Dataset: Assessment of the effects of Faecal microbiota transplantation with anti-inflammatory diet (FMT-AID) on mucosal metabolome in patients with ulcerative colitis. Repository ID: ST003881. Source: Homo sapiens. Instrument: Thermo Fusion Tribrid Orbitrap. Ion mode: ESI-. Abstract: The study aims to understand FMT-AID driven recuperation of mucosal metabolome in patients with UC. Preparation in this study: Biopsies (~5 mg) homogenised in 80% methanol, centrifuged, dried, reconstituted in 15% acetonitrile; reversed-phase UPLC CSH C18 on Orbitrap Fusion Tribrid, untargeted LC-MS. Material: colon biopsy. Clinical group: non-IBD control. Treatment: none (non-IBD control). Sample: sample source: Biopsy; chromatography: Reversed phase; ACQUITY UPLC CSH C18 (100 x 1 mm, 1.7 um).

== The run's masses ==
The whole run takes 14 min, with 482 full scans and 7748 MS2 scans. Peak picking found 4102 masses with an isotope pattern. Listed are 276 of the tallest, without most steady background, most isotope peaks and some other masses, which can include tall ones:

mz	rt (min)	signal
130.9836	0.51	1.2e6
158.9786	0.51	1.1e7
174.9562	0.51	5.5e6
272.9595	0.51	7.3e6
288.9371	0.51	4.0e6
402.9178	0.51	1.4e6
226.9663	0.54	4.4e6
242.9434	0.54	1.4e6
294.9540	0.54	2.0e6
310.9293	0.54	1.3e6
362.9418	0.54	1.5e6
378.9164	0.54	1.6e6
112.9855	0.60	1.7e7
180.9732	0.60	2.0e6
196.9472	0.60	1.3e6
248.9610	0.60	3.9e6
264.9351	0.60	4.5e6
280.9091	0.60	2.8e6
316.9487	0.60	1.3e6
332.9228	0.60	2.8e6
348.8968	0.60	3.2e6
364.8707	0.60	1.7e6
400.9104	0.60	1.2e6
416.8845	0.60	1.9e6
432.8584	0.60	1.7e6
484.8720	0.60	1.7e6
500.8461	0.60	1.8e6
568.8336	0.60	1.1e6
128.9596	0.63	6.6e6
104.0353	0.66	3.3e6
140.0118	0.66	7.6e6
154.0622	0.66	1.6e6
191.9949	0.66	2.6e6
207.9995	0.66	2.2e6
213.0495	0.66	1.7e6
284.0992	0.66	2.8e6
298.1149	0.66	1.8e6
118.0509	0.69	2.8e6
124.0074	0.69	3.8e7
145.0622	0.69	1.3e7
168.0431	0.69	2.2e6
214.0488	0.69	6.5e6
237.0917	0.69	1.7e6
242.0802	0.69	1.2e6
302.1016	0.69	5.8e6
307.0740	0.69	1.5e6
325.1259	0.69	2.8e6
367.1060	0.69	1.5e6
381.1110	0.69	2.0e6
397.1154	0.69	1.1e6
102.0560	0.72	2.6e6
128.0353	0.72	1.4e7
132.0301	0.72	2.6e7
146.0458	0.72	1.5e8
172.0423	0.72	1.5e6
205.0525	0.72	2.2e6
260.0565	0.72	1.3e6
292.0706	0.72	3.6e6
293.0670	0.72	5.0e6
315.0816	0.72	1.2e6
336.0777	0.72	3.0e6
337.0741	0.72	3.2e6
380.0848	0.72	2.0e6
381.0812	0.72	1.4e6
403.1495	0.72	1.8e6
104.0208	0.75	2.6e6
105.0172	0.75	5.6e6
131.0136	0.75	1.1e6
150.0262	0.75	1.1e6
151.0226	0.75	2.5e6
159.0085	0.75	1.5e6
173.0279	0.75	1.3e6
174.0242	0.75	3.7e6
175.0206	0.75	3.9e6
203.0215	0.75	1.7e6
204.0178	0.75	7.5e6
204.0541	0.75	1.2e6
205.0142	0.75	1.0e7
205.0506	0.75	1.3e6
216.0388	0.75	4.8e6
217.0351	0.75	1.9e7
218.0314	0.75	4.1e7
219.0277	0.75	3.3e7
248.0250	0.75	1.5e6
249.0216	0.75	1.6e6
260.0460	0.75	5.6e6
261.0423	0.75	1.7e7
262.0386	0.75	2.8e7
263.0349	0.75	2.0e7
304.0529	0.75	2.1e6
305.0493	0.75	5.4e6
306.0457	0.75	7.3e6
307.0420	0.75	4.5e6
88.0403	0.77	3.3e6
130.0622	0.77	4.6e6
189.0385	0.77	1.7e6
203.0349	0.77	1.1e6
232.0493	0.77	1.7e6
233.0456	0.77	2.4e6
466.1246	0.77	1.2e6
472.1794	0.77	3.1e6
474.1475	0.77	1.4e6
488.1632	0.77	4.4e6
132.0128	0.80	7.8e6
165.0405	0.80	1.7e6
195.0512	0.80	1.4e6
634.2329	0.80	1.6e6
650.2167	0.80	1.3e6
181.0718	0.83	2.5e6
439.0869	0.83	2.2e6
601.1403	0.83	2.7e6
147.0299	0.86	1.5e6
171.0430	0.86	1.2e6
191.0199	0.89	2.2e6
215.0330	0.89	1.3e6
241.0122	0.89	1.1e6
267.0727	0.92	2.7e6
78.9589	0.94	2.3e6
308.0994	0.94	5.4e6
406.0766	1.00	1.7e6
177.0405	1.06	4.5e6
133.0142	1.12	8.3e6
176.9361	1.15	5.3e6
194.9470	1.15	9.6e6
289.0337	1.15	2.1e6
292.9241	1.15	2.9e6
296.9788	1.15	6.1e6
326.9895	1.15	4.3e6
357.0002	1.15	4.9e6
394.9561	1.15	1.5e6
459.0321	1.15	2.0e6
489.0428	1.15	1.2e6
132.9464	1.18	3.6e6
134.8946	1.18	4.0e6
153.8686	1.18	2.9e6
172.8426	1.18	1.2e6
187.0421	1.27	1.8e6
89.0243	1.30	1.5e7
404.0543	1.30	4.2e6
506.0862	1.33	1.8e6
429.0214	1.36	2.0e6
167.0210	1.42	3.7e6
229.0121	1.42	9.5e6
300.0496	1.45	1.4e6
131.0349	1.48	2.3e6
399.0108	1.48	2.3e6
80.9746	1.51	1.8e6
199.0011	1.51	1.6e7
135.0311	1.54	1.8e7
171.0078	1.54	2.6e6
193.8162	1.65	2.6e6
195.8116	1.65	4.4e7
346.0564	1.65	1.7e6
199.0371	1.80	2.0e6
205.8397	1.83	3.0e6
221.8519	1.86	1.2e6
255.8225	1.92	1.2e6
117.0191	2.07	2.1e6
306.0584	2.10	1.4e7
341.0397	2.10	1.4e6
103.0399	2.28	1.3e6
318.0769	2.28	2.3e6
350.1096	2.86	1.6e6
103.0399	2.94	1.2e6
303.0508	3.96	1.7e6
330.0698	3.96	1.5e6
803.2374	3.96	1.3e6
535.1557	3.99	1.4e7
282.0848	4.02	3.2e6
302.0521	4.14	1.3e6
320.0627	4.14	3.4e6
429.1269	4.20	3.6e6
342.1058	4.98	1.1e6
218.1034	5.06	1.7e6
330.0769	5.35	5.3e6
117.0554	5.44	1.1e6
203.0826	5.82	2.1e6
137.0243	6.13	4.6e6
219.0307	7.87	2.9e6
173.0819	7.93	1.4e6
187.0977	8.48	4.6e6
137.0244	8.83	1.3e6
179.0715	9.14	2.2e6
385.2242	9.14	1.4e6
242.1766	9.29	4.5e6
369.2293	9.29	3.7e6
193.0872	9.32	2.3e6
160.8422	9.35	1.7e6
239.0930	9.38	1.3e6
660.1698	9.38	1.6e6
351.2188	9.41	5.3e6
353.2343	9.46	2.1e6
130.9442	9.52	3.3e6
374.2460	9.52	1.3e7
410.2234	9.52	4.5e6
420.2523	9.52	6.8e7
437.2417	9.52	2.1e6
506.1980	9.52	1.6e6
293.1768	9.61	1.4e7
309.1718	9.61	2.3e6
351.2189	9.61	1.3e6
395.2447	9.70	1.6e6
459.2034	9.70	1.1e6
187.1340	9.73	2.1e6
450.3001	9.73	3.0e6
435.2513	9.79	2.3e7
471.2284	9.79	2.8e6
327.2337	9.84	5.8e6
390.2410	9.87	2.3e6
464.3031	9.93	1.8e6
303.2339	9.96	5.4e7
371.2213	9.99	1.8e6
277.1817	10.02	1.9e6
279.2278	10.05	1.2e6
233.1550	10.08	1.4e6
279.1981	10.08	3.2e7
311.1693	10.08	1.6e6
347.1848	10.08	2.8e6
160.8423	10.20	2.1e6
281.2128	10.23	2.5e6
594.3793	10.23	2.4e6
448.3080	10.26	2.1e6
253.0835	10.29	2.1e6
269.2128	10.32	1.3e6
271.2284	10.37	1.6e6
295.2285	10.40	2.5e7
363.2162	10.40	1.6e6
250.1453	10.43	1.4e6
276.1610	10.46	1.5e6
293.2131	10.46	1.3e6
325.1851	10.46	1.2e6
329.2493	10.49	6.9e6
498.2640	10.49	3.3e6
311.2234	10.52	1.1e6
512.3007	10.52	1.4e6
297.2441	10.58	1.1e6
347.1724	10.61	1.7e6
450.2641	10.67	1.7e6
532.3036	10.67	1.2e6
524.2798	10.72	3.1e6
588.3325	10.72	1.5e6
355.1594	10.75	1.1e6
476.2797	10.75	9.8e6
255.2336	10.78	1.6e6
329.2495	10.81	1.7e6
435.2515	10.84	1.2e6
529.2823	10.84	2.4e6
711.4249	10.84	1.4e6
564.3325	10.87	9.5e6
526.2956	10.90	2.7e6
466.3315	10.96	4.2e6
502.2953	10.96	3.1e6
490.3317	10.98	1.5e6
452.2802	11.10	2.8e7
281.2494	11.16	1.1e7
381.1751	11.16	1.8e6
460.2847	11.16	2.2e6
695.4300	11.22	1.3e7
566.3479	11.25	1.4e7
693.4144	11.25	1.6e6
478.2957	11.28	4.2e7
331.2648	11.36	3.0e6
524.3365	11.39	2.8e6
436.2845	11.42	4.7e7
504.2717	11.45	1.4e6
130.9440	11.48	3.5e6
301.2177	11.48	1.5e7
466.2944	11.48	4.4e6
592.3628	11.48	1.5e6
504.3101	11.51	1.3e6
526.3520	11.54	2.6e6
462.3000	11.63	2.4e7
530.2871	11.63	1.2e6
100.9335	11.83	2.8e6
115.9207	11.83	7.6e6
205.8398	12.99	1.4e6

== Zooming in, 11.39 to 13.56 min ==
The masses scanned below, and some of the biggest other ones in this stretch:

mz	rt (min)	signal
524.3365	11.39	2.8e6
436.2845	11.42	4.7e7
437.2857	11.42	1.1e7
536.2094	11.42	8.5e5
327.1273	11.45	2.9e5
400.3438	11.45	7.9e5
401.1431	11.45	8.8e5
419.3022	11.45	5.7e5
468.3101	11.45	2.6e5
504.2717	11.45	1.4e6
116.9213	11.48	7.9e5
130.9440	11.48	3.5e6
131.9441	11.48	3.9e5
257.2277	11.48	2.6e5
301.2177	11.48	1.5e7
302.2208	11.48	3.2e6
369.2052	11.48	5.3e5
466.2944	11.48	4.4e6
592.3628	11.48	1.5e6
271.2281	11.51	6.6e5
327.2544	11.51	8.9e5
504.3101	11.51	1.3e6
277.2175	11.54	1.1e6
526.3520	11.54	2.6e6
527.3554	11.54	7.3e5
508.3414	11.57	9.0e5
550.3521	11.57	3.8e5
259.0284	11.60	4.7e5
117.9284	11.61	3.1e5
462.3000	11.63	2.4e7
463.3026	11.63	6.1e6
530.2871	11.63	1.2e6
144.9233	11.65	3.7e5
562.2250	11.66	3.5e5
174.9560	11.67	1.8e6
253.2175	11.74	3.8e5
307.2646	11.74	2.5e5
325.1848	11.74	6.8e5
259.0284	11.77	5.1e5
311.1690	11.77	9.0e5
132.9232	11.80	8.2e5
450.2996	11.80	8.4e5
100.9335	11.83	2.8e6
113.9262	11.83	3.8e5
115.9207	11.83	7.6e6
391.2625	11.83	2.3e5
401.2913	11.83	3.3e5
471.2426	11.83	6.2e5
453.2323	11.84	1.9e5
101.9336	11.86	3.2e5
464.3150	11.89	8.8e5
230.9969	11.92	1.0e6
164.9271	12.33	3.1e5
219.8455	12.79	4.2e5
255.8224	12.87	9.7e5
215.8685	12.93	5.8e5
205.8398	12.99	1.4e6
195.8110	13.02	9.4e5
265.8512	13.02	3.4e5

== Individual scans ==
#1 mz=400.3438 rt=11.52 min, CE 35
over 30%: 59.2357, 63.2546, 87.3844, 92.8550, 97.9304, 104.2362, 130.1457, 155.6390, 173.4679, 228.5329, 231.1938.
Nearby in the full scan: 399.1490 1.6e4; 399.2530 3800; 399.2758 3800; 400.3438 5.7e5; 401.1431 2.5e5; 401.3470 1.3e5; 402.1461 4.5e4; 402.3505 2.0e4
Tentative composition C23H46NO4-. Some main peaks are unassigned, so the spectrum may be mixed.

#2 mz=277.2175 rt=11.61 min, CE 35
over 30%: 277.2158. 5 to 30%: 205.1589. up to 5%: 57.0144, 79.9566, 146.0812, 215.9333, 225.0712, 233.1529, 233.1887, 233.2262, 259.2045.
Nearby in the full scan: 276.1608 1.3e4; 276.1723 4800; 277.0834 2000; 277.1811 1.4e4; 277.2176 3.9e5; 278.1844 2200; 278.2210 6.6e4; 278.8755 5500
Ion C18H29O2-, likely [M-H]- of C18H30O2; structure open. Likely class: Fatty Acyls.
Peak assignments: 277.2158: C18H29O2- precursor; 259.2045: C18H27O- loss of H2O; 233.2262: C17H29- loss of CO2; 233.1887: C16H25O- loss of C2H4O; 233.1529: C15H21O2- loss of C3H8; 205.1589: C14H21O- loss of C4H8O

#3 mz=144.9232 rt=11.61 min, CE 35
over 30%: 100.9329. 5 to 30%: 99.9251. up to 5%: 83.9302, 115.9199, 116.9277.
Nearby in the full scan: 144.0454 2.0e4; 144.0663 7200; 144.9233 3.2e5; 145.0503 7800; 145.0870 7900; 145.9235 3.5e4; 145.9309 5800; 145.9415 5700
Likely inorganic or metal-containing ion.

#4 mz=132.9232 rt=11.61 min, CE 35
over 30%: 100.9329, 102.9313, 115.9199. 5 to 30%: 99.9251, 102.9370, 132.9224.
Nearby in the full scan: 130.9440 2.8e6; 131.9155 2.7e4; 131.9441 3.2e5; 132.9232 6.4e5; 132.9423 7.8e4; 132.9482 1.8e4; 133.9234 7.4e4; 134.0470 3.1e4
Likely inorganic or metal-containing ion.

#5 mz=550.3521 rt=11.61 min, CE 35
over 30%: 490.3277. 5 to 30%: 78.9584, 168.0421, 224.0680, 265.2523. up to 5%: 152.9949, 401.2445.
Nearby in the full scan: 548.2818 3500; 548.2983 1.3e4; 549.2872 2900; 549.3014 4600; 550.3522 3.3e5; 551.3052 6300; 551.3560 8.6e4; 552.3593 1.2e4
Ion formula C27H53NO8P-; adduct and structure open.
Peak assignments: 490.3277: C25H49NO6P- loss of C2H4O2; 265.2523: C18H33O-; 224.0680: C7H15NO5P-; 168.0421: C4H11NO4P-; 78.9584: O3P-

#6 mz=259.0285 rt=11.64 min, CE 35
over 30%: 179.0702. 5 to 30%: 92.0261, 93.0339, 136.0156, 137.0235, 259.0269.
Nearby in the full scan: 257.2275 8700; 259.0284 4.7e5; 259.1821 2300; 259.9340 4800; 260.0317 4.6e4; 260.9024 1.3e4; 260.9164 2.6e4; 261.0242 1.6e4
[M-H]- of C10H12O6S, probably propyl 4-hydroxybenzoate sulfate, CCCOC(=O)c1ccc(OS(=O)(=O)O)cc1.
Peak assignments: 259.0269: C10H11O6S- precursor; 179.0702: C10H11O3- (*Oc1ccc(C(=O)OCCC)cc1); 137.0235: C7H5O3-; 93.0339: C6H5O-; 92.0261: C6H4O-•
Possible structures for C10H12O6S [M-H]- (probability): propyl 4-hydroxybenzoate sulfate, CCCOC(=O)c1ccc(OS(=O)(=O)O)cc1, p=0.76; other, p=0.24

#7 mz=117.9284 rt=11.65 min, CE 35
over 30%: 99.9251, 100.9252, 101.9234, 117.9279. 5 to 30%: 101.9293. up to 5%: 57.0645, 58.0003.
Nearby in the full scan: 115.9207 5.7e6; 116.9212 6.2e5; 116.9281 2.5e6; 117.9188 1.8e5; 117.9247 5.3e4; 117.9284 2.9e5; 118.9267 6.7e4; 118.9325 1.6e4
Likely inorganic or metal-containing ion. A better scan would help confirm this.

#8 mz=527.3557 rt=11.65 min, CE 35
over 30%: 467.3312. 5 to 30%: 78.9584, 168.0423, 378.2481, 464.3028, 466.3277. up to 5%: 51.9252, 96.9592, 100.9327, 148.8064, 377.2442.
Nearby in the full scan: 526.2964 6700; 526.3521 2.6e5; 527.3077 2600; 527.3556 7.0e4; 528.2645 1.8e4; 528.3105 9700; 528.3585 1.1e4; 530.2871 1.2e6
Ion formula C25H53NO8P-; adduct and structure open. The selected precursor is its M+1 isotope peak.

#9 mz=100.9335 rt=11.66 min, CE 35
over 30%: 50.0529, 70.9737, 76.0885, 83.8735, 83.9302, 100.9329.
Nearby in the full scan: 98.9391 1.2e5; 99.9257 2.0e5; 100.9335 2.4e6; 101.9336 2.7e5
Likely inorganic or metal-containing ion.

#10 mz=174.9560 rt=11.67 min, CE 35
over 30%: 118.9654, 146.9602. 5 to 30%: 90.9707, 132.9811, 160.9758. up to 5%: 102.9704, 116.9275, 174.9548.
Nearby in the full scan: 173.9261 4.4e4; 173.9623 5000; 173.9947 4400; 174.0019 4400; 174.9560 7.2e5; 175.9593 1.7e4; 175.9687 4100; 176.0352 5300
Reads as calcium adduct ion (CaC3H3O6-).

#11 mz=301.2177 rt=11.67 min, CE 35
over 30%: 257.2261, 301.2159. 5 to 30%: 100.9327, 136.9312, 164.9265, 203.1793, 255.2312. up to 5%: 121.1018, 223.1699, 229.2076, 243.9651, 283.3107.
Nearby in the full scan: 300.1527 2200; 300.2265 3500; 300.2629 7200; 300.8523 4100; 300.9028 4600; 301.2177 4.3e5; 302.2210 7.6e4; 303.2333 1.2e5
A weak lead: FA 20:5, C20H30O2, [M-H]-.
Peak assignments: 301.2159: C20H29O2- precursor; 257.2261: C19H29- loss of CO2; 223.1699: C14H23O2- loss of C6H6; 203.1793: C15H23- loss of C5H6O2; 121.1018: C9H13-

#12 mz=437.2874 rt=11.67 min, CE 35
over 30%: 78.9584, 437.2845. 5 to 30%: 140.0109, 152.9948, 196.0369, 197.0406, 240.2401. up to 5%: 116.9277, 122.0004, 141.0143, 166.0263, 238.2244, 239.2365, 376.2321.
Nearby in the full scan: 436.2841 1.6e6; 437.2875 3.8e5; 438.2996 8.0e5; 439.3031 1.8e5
Ion formula C21H43NO6P-; adduct and structure open. Likely class: Glycerophospholipids. The selected precursor is its M+1 isotope peak.

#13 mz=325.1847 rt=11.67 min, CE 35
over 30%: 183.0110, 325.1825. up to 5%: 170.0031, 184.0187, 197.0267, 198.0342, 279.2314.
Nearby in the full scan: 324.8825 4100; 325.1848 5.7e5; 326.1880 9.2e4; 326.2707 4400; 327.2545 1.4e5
Tentatively 4-dodecan-6-ylbenzenesulfonic acid, CCCCCCC(CCCCC)c1ccc(S(=O)(=O)O)cc1 or a related isomer (C18H30O3S, [M-H]-). Likely class: Benzene and substituted derivatives.
Peak assignments: 325.1825: C18H29O3S- precursor; 197.0267: C9H9O3S-; 184.0187: C8H8O3S-•; 183.0110: C8H7O3S-

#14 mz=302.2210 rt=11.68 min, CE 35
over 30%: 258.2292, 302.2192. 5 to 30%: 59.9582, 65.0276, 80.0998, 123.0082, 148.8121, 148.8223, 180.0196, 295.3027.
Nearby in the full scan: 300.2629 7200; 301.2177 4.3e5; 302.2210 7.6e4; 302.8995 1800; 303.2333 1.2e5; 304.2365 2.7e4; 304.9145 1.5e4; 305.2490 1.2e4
Ion formula C20H29O2-; adduct and structure open. The selected precursor is its M+1 isotope peak.

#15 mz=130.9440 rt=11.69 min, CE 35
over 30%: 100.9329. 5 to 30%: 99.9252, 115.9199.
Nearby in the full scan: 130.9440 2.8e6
Likely inorganic or metal-containing ion.

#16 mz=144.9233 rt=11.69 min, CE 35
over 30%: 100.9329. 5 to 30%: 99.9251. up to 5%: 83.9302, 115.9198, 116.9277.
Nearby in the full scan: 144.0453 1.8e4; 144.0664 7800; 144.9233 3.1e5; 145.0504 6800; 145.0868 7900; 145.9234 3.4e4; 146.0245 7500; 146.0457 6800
Likely inorganic or metal-containing ion.

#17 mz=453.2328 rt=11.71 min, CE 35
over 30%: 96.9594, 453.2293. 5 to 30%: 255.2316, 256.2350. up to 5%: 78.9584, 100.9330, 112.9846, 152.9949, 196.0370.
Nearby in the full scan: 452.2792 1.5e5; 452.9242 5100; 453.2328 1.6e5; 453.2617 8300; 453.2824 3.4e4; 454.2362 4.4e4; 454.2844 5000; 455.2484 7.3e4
Ion C24H37O6S-, likely [M-H]- of C24H38O6S; structure open.
Peak assignments: 453.2293: C24H37O6S- precursor; 255.2316: C16H31O2-; 96.9594: HO4S-
Possible structures for C24H38O6S [M-H]- (probability): CC(=O)CC(C)C1CCC2C3CC(O)C4CC(OS(=O)(=O)O)CCC4(C)C3=CCC12C, p=0.12; CC(C=CC(=O)O)C1CCC2C3CCC4CC(OS(=O)(=O)O)CCC4(C)C3CCC12C (in silico), p=0.09; CC(CCC(=O)O)C1CCC2C3C4CC5CC(CCC5(C)C3CCC12C)OS(=O)(=O)O4, p=0.07; other, p=0.72

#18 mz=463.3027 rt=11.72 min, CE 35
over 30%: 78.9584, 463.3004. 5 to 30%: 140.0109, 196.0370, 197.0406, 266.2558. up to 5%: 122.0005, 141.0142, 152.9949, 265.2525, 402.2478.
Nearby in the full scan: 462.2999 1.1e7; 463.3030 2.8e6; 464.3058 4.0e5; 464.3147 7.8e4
Ion formula C23H45NO6P-; adduct and structure open. The selected precursor is its M+1 isotope peak.

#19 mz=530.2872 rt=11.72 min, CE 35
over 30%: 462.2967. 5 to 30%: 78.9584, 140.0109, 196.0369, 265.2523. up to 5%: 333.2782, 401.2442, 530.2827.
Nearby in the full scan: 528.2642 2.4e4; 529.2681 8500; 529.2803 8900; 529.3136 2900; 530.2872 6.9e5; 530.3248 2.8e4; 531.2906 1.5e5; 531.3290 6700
Probably LPE O-18:2, C23H46NO6P, as [M-H+HCOONa]-. This ion alone may not settle the call.
Peak assignments: 530.2827: C24H46NNaO8P- precursor; 462.2967: C23H45NO6P- loss of CHNaO2; 333.2782: C22H37O2-; 265.2523: C18H33O-; 78.9584: O3P-

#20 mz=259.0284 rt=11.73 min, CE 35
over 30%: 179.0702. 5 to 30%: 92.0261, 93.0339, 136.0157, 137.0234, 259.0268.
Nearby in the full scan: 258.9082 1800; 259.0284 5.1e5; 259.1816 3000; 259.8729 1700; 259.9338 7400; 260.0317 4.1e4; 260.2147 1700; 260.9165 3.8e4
[M-H]- of C10H12O6S, probably propyl 4-hydroxybenzoate sulfate, CCCOC(=O)c1ccc(OS(=O)(=O)O)cc1.
Peak assignments: 259.0268: C10H11O6S- precursor; 179.0702: C10H11O3- (*Oc1ccc(C(=O)OCCC)cc1); 137.0234: C7H5O3-; 93.0339: C6H5O-; 92.0261: C6H4O-•
Possible structures for C10H12O6S [M-H]- (probability): propyl 4-hydroxybenzoate sulfate, CCCOC(=O)c1ccc(OS(=O)(=O)O)cc1, p=0.76; other, p=0.24

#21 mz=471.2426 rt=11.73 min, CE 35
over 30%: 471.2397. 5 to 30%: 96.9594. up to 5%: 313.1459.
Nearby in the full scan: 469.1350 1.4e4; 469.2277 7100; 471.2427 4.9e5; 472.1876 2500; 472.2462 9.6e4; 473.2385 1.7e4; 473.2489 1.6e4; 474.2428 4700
Tentative composition C24H39O7S-.
Peak assignments: 471.2397: C24H39O7S- precursor; 96.9594: HO4S-
Possible structures for C24H40O7S [M-H]- (probability): Ursodeoxycholic acid 3-sulfate, CC(CCC(=O)O)C1CCC2C3C(O)CC4CC(OS(=O)(=O)O)CCC4(C)C3CCC12C, p=0.08; CC(CCCOS(=O)(=O)O)C1CCCC2C1C(O)CC1C2C(O)CC2CC(=O)CCC21C, p=0.06; CC(CCC(=O)O)C1CCC2C3CCC4CC(O)(OS(=O)(=O)O)CCC4(C)C3CCC12C, p=0.05; Chenodeoxycholic acid sulfate, CC(CCC(=O)O)C1CCC2C3C(OS(=O)(=O)O)CC4CC(O)CCC4(C)C3CCC12C, p=0.05; 3-Ketopetromyzonol sulfate, CC(CCCOS(=O)(=O)O)C1CCC2C3C(O)CC4CC(=O)CCC4(C)C3CC(O)C12C, p=0.04; other, p=0.72

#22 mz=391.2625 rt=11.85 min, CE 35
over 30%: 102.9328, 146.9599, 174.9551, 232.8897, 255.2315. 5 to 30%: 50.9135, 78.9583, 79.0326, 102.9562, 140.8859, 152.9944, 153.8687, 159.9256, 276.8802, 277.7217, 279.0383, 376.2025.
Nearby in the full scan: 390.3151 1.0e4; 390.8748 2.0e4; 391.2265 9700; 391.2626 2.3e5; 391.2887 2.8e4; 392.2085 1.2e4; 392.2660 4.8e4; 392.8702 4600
Tentative composition C20H40O5P-. This ion alone may not settle the call. Some main peaks are unassigned, so the spectrum may be mixed.

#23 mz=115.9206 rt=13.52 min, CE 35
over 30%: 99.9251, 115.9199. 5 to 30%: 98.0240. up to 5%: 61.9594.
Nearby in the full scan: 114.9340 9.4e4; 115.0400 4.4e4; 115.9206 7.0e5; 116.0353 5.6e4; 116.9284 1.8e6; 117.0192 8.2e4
Likely inorganic or metal-containing ion. A better scan would help confirm this.

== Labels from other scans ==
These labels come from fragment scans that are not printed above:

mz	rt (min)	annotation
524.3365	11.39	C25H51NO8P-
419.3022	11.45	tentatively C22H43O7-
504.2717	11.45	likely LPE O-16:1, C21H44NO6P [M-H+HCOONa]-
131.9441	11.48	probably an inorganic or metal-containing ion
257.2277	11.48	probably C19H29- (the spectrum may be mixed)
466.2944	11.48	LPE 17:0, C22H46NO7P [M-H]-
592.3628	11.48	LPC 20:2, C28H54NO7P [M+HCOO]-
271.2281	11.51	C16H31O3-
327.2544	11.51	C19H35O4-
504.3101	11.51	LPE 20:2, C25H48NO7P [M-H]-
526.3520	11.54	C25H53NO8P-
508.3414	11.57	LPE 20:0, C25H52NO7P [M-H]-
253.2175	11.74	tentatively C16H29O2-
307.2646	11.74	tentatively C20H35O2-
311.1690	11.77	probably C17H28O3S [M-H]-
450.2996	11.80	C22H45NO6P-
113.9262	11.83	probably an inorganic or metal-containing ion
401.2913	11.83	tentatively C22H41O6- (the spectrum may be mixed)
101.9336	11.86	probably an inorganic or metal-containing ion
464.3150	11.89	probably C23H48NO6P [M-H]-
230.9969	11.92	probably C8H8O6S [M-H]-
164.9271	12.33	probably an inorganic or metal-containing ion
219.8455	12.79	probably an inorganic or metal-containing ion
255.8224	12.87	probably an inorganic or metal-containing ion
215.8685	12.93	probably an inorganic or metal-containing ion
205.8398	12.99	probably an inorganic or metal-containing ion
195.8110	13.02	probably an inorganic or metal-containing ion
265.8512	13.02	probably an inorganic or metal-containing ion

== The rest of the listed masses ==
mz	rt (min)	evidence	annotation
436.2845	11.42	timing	probably [M-H]- of the molecule that gives 504.2717 (likely LPE O-16:1)
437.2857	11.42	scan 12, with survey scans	probably an isotope peak of 436.2845
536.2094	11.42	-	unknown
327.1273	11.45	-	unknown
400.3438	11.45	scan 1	tentatively C23H46NO4- (the spectrum may be mixed)
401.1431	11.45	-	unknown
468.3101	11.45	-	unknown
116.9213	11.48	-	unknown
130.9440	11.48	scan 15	probably an inorganic or metal-containing ion
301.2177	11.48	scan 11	tentatively FA 20:5, C20H30O2 [M-H]-
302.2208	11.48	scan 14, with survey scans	probably an isotope peak of 301.2177
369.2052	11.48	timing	probably [M-H+HCOONa]- of the molecule that gives 301.2177 (tentatively FA 20:5)
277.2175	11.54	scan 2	probably C18H30O2 [M-H]-
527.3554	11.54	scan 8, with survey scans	probably an isotope peak of 526.3520
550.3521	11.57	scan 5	C27H53NO8P-
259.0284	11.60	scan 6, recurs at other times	likely propyl 4-hydroxybenzoate sulfate, C10H12O6S [M-H]- (perhaps background, or a peak's tail)
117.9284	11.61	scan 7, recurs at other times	probably an inorganic or metal-containing ion (perhaps background, or a peak's tail)
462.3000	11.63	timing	probably [M-H]- of the molecule that gives 530.2871 (likely LPE O-18:2)
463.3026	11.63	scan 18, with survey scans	probably an isotope peak of 462.3000
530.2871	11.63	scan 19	likely LPE O-18:2, C23H46NO6P [M-H+HCOONa]-
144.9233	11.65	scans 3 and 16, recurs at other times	probably an inorganic or metal-containing ion (perhaps background, or a peak's tail)
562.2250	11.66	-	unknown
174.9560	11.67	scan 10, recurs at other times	probably a calcium adduct ion (perhaps background, or a peak's tail)
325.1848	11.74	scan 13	tentatively 4-dodecan-6-ylbenzenesulfonic acid or an isomer, C18H30O3S [M-H]-, usually a lab contaminant
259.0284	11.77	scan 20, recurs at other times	likely propyl 4-hydroxybenzoate sulfate, C10H12O6S [M-H]- (perhaps background, or a peak's tail)
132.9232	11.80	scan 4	probably an inorganic or metal-containing ion
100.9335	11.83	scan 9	probably an inorganic or metal-containing ion
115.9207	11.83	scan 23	probably an inorganic or metal-containing ion
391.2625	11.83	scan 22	tentatively C20H40O5P- (the spectrum may be mixed)
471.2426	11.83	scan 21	tentatively C24H39O7S-
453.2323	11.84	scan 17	probably C24H38O6S [M-H]-

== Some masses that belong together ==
- At 11.45 min, 2 masses probably come from one molecule, likely LPE O-16:1 (C21H44NO6P): 504.2717 [M-H+HCOONa]- and 436.2845 [M-H]-.
- At 11.48 min, 2 masses probably come from one molecule, tentatively FA 20:5 (C20H30O2): 301.2177 [M-H]- and 369.2052 [M-H+HCOONa]-.
- At 11.63 min, 2 masses probably come from one molecule, likely LPE O-18:2 (C23H46NO6P): 530.2871 [M-H+HCOONa]- and 462.3000 [M-H]-.